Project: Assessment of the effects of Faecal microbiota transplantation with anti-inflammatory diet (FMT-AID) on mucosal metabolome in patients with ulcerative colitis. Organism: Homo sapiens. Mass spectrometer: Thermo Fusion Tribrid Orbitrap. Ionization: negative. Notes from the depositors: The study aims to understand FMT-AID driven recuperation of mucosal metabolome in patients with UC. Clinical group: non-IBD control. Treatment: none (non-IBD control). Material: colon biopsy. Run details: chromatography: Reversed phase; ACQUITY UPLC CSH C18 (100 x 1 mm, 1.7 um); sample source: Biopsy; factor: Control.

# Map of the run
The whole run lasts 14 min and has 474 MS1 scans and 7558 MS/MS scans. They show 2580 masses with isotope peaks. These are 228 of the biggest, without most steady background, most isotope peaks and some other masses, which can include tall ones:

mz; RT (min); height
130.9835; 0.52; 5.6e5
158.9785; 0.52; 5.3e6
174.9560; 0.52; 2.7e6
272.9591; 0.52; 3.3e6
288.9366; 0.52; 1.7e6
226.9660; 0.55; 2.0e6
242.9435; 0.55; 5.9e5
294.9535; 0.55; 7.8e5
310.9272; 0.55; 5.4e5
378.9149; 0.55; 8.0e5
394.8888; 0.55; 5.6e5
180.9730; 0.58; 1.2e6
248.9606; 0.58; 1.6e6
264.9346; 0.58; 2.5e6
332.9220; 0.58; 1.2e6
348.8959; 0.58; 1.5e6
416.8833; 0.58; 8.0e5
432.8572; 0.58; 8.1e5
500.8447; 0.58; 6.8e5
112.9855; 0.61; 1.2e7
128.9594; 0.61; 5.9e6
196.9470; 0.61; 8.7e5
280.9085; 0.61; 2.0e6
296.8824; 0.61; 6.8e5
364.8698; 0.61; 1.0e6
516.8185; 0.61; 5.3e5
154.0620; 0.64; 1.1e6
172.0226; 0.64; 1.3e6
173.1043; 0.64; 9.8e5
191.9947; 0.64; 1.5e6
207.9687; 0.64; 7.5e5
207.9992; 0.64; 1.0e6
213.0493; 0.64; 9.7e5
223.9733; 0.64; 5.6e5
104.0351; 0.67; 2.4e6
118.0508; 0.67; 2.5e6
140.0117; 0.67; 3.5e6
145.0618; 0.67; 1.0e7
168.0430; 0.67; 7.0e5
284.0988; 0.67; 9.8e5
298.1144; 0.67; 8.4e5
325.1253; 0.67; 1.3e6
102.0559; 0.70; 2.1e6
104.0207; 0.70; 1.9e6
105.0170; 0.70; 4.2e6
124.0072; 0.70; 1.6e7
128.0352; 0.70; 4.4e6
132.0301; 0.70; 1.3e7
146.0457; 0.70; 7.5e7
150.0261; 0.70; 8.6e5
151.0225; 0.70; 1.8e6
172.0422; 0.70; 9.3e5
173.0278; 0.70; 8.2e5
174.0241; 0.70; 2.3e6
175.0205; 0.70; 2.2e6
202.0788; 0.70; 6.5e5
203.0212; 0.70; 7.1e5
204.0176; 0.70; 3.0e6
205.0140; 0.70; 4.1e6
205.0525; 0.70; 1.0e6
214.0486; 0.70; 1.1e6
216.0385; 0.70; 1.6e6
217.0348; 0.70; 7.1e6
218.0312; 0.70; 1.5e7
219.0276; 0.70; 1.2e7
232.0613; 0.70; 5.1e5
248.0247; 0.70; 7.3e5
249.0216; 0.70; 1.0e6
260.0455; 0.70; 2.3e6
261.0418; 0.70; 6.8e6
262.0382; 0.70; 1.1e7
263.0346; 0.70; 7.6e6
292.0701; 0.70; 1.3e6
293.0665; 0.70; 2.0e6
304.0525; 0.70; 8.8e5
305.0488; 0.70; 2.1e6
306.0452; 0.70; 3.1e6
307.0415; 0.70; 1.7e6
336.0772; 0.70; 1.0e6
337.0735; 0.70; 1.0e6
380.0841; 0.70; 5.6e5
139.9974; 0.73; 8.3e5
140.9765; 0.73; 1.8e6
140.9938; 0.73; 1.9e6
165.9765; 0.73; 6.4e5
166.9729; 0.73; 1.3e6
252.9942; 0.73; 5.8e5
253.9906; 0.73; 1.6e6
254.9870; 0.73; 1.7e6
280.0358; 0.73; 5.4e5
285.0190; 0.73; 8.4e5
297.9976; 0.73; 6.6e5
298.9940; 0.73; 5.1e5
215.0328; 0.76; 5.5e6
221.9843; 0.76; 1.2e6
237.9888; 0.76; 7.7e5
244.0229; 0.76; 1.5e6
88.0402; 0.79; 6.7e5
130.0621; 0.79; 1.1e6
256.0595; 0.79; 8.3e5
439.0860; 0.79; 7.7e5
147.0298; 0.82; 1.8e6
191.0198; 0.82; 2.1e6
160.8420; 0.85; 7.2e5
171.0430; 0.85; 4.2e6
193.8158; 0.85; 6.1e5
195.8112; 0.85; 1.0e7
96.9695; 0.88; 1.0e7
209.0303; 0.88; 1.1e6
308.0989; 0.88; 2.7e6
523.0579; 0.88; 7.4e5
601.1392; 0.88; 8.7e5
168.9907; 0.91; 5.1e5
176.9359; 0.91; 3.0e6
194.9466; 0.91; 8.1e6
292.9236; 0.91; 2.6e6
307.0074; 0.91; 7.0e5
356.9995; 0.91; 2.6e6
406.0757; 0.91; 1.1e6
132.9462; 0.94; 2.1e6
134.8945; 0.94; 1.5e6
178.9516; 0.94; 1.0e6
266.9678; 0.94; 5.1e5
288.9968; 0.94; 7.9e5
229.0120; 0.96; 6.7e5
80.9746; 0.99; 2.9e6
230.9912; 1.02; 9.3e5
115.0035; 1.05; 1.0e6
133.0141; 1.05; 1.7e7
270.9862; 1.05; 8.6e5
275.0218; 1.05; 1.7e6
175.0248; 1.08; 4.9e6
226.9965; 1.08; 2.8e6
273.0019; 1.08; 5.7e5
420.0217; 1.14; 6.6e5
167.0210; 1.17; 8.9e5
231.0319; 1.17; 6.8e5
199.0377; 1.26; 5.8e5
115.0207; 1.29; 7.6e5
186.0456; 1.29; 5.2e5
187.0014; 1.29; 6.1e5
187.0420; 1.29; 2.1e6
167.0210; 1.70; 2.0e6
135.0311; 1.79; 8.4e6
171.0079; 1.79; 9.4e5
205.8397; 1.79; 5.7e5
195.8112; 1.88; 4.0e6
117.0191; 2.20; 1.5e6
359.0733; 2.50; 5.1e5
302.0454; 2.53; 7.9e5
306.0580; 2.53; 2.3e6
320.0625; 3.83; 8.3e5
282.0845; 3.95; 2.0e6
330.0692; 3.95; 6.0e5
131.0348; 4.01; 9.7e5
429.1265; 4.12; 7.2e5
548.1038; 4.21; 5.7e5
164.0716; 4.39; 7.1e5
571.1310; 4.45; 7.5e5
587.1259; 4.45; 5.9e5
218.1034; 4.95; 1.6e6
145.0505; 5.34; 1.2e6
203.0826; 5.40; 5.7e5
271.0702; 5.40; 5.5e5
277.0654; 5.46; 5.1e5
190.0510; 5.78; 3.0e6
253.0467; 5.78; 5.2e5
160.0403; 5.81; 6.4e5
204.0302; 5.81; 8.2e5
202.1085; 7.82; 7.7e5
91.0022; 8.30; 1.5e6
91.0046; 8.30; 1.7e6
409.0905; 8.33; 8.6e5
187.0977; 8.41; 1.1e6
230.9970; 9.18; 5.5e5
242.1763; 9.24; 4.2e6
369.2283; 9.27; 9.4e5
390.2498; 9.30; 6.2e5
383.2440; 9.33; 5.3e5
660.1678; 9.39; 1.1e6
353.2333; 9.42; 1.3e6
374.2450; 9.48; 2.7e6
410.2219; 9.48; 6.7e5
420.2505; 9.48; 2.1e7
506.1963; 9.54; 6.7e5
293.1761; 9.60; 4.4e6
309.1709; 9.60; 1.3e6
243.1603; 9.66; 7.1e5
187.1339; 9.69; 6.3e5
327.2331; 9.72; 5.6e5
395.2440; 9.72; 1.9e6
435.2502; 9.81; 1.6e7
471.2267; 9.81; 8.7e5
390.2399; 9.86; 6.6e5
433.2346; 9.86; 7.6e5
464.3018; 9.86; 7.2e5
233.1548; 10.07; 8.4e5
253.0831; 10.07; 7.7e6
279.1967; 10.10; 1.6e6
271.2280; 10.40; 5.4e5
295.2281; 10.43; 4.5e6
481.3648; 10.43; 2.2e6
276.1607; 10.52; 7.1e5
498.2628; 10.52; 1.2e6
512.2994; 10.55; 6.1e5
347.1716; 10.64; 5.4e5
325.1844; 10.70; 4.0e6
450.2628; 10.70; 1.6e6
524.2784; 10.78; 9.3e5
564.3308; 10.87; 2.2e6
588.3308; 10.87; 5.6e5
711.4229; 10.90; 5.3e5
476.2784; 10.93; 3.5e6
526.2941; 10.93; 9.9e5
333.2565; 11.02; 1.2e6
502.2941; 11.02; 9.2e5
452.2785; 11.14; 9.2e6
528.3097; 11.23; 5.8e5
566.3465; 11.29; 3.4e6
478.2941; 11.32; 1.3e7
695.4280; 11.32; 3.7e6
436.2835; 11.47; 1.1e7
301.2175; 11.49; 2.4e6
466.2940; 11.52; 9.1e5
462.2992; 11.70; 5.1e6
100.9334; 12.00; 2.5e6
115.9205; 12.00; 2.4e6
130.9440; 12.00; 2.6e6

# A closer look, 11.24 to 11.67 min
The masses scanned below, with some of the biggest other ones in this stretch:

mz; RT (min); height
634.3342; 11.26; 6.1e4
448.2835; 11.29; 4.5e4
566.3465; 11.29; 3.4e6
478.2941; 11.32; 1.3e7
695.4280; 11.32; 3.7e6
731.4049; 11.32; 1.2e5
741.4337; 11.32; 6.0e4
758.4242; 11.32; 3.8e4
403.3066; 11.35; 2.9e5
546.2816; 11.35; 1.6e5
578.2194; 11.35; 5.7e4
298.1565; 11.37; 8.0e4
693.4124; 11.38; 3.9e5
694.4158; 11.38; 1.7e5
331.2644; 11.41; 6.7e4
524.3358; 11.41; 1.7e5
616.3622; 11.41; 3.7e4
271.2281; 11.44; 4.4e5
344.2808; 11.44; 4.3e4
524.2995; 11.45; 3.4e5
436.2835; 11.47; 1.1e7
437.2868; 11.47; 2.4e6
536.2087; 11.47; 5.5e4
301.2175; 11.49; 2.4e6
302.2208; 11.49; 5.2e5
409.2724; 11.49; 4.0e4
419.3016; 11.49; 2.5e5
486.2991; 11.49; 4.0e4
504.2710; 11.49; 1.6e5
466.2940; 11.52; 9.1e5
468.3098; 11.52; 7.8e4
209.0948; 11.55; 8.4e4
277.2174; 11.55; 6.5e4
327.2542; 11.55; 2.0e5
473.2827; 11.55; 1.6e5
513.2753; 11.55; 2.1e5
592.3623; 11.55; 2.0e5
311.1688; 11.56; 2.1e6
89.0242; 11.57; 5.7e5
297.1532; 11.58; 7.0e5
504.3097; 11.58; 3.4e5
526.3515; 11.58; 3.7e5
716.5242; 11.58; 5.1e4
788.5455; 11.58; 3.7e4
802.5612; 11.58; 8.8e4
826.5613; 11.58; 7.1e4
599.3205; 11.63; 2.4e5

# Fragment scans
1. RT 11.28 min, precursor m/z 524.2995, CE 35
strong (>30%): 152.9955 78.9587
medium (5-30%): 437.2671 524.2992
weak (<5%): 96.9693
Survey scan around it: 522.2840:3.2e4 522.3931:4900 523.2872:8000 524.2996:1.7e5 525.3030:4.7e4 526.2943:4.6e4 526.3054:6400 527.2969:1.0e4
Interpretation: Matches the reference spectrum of LPS 18:0: C24H48NO9P, ion [M-H]-. Class: lysophosphatidylserine.
Peak assignments:
- 78.9587: O3P-
- 152.9955: C3H6O5P-
- 437.2671: C21H42O7P- loss of C3H5NO2
- 524.2992: precursor

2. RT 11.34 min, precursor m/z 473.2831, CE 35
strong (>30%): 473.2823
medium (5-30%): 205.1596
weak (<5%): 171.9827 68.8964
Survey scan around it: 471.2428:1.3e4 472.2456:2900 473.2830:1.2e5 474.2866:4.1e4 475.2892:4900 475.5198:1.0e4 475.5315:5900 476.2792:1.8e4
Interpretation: Ion formula probably C28H42O4P-. This scan alone may not settle the call.
Peak assignments:
- 205.1596: C14H21O-
- 473.2823: precursor
Possible structures for C28H43O4P [M-H]- (probability):
- 26% bis(4-octylphenyl) hydrogen phosphate, CCCCCCCCc1ccc(OP(=O)(O)Oc2ccc(CCCCCCCC)cc2)cc1
- 5% CC(C)(C)CC(C)(C)c1ccc(OP(=O)(O)Oc2ccc(C(C)(C)CC(C)(C)C)cc2)cc1
- 3% bis(2,4-ditert-butylphenyl) hydrogen phosphate, CC(C)(C)c1ccc(OP(=O)(O)Oc2ccc(C(C)(C)C)cc2C(C)(C)C)c(C(C)(C)C)c1
- 66% not listed

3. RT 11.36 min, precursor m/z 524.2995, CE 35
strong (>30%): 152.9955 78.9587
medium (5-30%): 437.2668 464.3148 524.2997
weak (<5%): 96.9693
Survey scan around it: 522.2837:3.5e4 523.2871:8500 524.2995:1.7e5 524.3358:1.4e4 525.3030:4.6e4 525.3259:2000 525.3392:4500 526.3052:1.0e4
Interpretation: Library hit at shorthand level: LPS 18:0 | C24H48NO9P | [M-H]-. Branching and the place of the chain on the backbone are not determined. (lysophosphatidylserine).
Peak assignments:
- 78.9587: O3P-
- 152.9955: C3H6O5P-
- 437.2668: C21H42O7P- loss of C3H5NO2
- 524.2997: precursor

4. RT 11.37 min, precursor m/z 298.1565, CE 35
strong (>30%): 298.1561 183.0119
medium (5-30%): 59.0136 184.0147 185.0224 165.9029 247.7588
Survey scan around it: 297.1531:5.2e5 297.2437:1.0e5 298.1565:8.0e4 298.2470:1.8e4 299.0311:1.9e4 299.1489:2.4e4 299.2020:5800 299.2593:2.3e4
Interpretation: Likely formula C16H26O3S ([M-H]-, ion C16H25O3S-). Likely class: Benzene and substituted derivatives. The selected precursor is its M+1 isotope peak.

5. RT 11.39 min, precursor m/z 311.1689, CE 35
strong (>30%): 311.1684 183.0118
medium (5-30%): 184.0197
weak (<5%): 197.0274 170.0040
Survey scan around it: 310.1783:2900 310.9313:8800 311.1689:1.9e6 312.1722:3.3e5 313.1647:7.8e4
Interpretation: The ion is C17H27O3S-. Likely class: Benzene and substituted derivatives.
Peak assignments:
- 183.0118: C8H7O3S- loss of C9H20
- 184.0197: C8H8O3S-•
- 197.0274: C9H9O3S- loss of C8H18
- 311.1684: precursor

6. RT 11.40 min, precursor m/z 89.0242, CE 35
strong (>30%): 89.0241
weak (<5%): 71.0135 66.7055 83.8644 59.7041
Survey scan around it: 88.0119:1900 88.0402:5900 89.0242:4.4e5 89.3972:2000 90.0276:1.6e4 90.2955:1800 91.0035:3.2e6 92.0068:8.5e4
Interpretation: The ion is C3H5O3-. This scan alone may not settle the call.

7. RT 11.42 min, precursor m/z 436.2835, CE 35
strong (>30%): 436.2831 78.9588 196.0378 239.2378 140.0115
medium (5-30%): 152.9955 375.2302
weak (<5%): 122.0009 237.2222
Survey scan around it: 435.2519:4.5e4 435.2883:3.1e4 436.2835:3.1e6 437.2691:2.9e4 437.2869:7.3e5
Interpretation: The ion is C21H43NO6P-. Likely class: Glycerophospholipids.
Peak assignments:
- 78.9588: O3P-
- 122.0009: C2H5NO3P-
- 140.0115: C2H7NO4P-
- 152.9955: C3H6O5P-
- 196.0378: C5H11NO5P-
- 239.2378: C16H31O- loss of C5H12NO5P
- 375.2302: C19H36O5P- loss of C2H7NO
- 436.2831: precursor

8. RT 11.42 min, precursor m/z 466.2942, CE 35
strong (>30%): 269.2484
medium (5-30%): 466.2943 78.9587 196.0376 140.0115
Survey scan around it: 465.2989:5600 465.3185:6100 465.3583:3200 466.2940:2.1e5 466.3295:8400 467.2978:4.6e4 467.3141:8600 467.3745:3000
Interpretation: Lipid: LPE 17:0 (C22H46NO7P, [M-H]-). The spectrum gives chain length, not branching or attachment site.
Peak assignments:
- 78.9587: O3P-
- 140.0115: C2H7NO4P-
- 196.0376: C5H11NO5P-
- 269.2484: C17H33O2- loss of C5H12NO5P
- 466.2943: precursor

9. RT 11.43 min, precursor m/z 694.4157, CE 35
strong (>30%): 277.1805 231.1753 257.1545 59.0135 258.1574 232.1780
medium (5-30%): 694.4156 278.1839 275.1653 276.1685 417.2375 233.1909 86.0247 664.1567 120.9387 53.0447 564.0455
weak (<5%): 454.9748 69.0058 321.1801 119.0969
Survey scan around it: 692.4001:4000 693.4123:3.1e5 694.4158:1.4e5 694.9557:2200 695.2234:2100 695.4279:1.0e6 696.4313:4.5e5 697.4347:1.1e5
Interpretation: Likely formula C40H58N2O8 ([M-H]-, ion C40H57N2O8-). Likely class: Carboxylic acids and derivatives. The selected precursor is its M+1 isotope peak.

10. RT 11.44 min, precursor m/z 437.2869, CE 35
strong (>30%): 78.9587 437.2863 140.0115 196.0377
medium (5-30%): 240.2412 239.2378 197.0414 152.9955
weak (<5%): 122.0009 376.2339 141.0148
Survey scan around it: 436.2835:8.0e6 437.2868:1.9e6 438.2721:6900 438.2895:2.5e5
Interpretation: The ion is C21H43NO6P-. Likely class: Glycerophospholipids. The selected precursor is its M+1 isotope peak.

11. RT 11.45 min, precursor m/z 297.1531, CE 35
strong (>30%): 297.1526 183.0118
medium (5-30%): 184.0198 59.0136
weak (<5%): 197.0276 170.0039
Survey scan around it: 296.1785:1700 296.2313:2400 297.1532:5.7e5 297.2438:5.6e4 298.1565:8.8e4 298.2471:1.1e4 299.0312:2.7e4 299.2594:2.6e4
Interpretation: Likely formula C16H26O3S ([M-H]-, ion C16H25O3S-). Likely class: Benzene and substituted derivatives.
Peak assignments:
- 59.0136: C2H3O2-
- 183.0118: C8H7O3S- loss of C8H18
- 184.0198: C8H8O3S-•
- 297.1526: precursor
Possible structures for C16H26O3S [M-H]- (probability):
- 19% 4-decan-3-ylbenzenesulfonic acid, CCCCCCCC(CC)c1ccc(S(=O)(=O)O)cc1
- 7% 4-decan-2-ylbenzenesulfonic acid, CCCCCCCCC(C)c1ccc(S(=O)(=O)O)cc1
- 5% 4-decylbenzenesulfonic acid, CCCCCCCCCCc1ccc(S(=O)(=O)O)cc1
- 4% 4-decan-5-ylbenzenesulfonic acid, CCCCCC(CCCC)c1ccc(S(=O)(=O)O)cc1
- 4% C10-LAS, CCCCCCC(CCC)c1ccc(S(=O)(=O)O)cc1
- 61% not listed

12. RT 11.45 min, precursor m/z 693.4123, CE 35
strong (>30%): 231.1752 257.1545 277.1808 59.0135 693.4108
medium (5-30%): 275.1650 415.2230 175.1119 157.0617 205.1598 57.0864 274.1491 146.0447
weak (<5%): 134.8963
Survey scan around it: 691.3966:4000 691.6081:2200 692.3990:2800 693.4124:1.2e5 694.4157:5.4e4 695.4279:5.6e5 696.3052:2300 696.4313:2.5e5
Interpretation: Likely formula C40H58N2O8 ([M-H]-, ion C40H57N2O8-). Likely class: Carboxylic acids and derivatives.
Peak assignments:
- 59.0135: C2H3O2-
- 146.0447: C5H8NO4-
- 157.0617: C6H9N2O3-
- 175.1119: C12H15O-
- 205.1598: C14H21O-
- 231.1752: C16H23O-
- 257.1545: C17H21O2-
- 275.1650: C17H23O3-
- 277.1808: C17H25O3-
- 415.2230: C23H31N2O5-
- 693.4108: precursor
Possible structures for C40H58N2O8 [M-H]- (probability):
- 22% CC(C)(C)c1cc(C=CC(=O)OCCNC(=O)C(=O)NCCOC(=O)CCc2cc(C(C)(C)C)c(O)c(C(C)(C)C)c2)cc(C(C)(C)C)c1O (in silico)
- 78% not listed

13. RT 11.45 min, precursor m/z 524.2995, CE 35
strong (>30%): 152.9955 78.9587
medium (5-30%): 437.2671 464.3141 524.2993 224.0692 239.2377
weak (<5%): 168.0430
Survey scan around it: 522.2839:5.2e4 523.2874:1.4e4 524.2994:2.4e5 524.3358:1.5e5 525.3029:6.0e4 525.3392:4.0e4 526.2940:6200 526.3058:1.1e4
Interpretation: LPS 18:0, C24H48NO9P, [M-H]- (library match). Branching and the place of the chain on the backbone are not determined. Compound class: lysophosphatidylserine.
Peak assignments:
- 78.9587: O3P-
- 152.9955: C3H6O5P-
- 437.2671: C21H42O7P- loss of C3H5NO2
- 524.2993: precursor

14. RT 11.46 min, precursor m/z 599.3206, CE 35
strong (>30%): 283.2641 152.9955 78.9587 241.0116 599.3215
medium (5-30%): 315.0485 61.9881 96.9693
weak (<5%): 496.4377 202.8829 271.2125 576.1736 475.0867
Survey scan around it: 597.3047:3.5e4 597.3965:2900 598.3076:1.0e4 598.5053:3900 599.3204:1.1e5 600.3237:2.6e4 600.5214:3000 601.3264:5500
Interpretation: Fragments are those of a lysophosphatidylinositol. Mass fits LPI 18:0, C27H53O12P, as [M-H]-.
Peak assignments:
- 78.9587: O3P-
- 96.9693: H2O4P-
- 152.9955: C3H6O5P-
- 241.0116: C6H10O8P-
- 283.2641: C18H35O2-
- 315.0485: C9H16O10P-
- 599.3215: precursor

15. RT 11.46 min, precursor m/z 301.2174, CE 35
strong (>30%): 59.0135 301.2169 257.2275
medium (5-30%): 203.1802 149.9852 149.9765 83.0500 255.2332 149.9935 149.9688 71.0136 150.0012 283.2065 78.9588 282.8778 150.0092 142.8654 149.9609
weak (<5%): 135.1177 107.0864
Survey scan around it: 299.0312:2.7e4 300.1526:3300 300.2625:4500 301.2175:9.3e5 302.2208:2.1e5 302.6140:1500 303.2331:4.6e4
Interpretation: Probably FA 20:5, C20H30O2, as [M-H]-.
Peak assignments:
- 59.0135: C2H3O2-
- 71.0136: C3H3O2-
- 83.0500: C5H7O-
- 107.0864: C8H11- loss of C12H18O2
- 135.1177: C10H15- loss of C10H14O2
- 203.1802: C15H23- loss of C5H6O2
- 257.2275: C19H29- loss of CO2
- 283.2065: C20H27O- loss of H2O
- 301.2169: precursor

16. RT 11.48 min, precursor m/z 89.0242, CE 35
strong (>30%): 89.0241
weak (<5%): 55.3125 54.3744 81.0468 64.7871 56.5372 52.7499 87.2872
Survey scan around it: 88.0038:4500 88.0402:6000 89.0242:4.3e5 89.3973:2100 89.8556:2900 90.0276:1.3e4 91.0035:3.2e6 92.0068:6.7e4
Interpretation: The ion is C3H5O3-. This scan alone may not settle the call.

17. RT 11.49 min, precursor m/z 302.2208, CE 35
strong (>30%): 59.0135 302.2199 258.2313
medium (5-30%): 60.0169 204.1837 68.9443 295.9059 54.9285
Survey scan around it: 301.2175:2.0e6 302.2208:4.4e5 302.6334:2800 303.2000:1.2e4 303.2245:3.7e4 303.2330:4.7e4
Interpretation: The ion is C20H29O2-. The selected precursor is its M+1 isotope peak.

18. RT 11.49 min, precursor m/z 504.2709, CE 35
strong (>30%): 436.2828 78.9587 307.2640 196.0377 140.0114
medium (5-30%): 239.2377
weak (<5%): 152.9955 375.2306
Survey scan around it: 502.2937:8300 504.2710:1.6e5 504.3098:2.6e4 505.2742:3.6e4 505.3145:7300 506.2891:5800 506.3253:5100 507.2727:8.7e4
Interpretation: Probably LPE O-16:1, C21H44NO6P, as [M-H+HCOONa]-. Another ion of the same compound would help confirm this.
Peak assignments:
- 78.9587: O3P-
- 239.2377: C16H31O-
- 307.2640: C20H35O2-
- 436.2828: C21H43NO6P- loss of CHNaO2

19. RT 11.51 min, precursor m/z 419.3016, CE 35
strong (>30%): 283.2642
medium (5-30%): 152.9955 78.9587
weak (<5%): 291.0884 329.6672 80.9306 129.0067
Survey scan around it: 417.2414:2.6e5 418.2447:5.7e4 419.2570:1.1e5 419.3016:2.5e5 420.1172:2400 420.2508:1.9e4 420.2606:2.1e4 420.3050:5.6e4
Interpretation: Ion formula probably C22H43O7-.
Peak assignments:
- 283.2642: C18H35O2- loss of C4H8O5

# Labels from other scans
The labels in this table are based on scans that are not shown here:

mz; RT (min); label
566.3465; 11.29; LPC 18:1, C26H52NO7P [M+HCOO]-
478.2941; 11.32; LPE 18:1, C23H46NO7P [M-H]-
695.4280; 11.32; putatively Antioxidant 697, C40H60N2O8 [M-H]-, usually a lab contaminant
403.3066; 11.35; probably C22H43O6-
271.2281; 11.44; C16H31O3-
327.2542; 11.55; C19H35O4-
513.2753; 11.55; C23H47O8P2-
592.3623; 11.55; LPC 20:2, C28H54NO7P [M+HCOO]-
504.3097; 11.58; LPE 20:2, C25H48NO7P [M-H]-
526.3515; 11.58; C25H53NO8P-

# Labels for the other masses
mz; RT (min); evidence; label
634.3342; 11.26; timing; probably [M+HCOO+HCOONa]- of the molecule that gives 566.3465 (LPC 18:1)
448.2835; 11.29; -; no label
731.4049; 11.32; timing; probably [M+Cl]- of the molecule that gives 695.4280 (putatively Antioxidant 697), usually a lab contaminant
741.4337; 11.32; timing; probably [M+HCOO]- of the molecule that gives 695.4280 (putatively Antioxidant 697), usually a lab contaminant
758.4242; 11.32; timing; probably [M+NO3]- of the molecule that gives 695.4280 (putatively Antioxidant 697), usually a lab contaminant
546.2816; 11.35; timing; probably [M-H+HCOONa]- of the molecule that gives 478.2941 (LPE 18:1)
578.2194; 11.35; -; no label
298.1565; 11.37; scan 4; perhaps an isotope peak of C16H25O3S-
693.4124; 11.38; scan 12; probably C40H58N2O8 [M-H]-
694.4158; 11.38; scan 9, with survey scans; probably an isotope peak of 693.4124
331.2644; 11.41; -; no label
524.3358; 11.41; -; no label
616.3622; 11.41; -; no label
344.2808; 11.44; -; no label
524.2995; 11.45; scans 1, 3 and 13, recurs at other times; putatively LPS 18:0, C24H48NO9P [M-H]- (perhaps background, or a peak's tail)
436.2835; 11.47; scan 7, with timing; probably [M-H]- of the molecule that gives 504.2710 (likely LPE O-16:1)
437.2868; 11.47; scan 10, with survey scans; probably an isotope peak of 436.2835
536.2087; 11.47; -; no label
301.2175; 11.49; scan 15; likely FA 20:5, C20H30O2 [M-H]-
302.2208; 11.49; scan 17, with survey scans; probably an isotope peak of 301.2175
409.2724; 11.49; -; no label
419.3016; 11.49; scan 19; tentatively C22H43O7-
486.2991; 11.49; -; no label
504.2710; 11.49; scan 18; likely LPE O-16:1, C21H44NO6P [M-H+HCOONa]-
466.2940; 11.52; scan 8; LPE 17:0, C22H46NO7P [M-H]-
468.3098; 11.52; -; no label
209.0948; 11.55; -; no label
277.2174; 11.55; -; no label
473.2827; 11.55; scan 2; tentatively C28H42O4P-
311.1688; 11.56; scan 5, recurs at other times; C17H27O3S- (perhaps background, or a peak's tail)
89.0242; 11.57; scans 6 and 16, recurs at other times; probably C3H5O3- (perhaps background, or a peak's tail)
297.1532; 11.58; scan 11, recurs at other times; probably C16H26O3S [M-H]- (perhaps background, or a peak's tail)
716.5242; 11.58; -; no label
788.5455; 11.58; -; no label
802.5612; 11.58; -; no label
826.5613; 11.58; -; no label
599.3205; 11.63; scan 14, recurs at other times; LPI 18:0, C27H53O12P [M-H]- (perhaps background, or a peak's tail)

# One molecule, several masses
- At 11.29 min, 2 masses probably come from one molecule, LPC 18:1 (C26H52NO7P): 566.3465 [M+HCOO]- and 634.3342 [M+HCOO+HCOONa]-.
- At 11.32 min, 2 masses probably come from one molecule, LPE 18:1 (C23H46NO7P): 478.2941 [M-H]- and 546.2816 [M-H+HCOONa]-.
- At 11.32 min, 4 masses probably come from one molecule, putatively Antioxidant 697 (C40H60N2O8), usually a lab contaminant: 695.4280 [M-H]-, 741.4337 [M+HCOO]-, 731.4049 [M+Cl]- and 758.4242 [M+NO3]-.
- At 11.49 min, 2 masses probably come from one molecule, likely LPE O-16:1 (C21H44NO6P): 504.2710 [M-H+HCOONa]- and 436.2835 [M-H]-.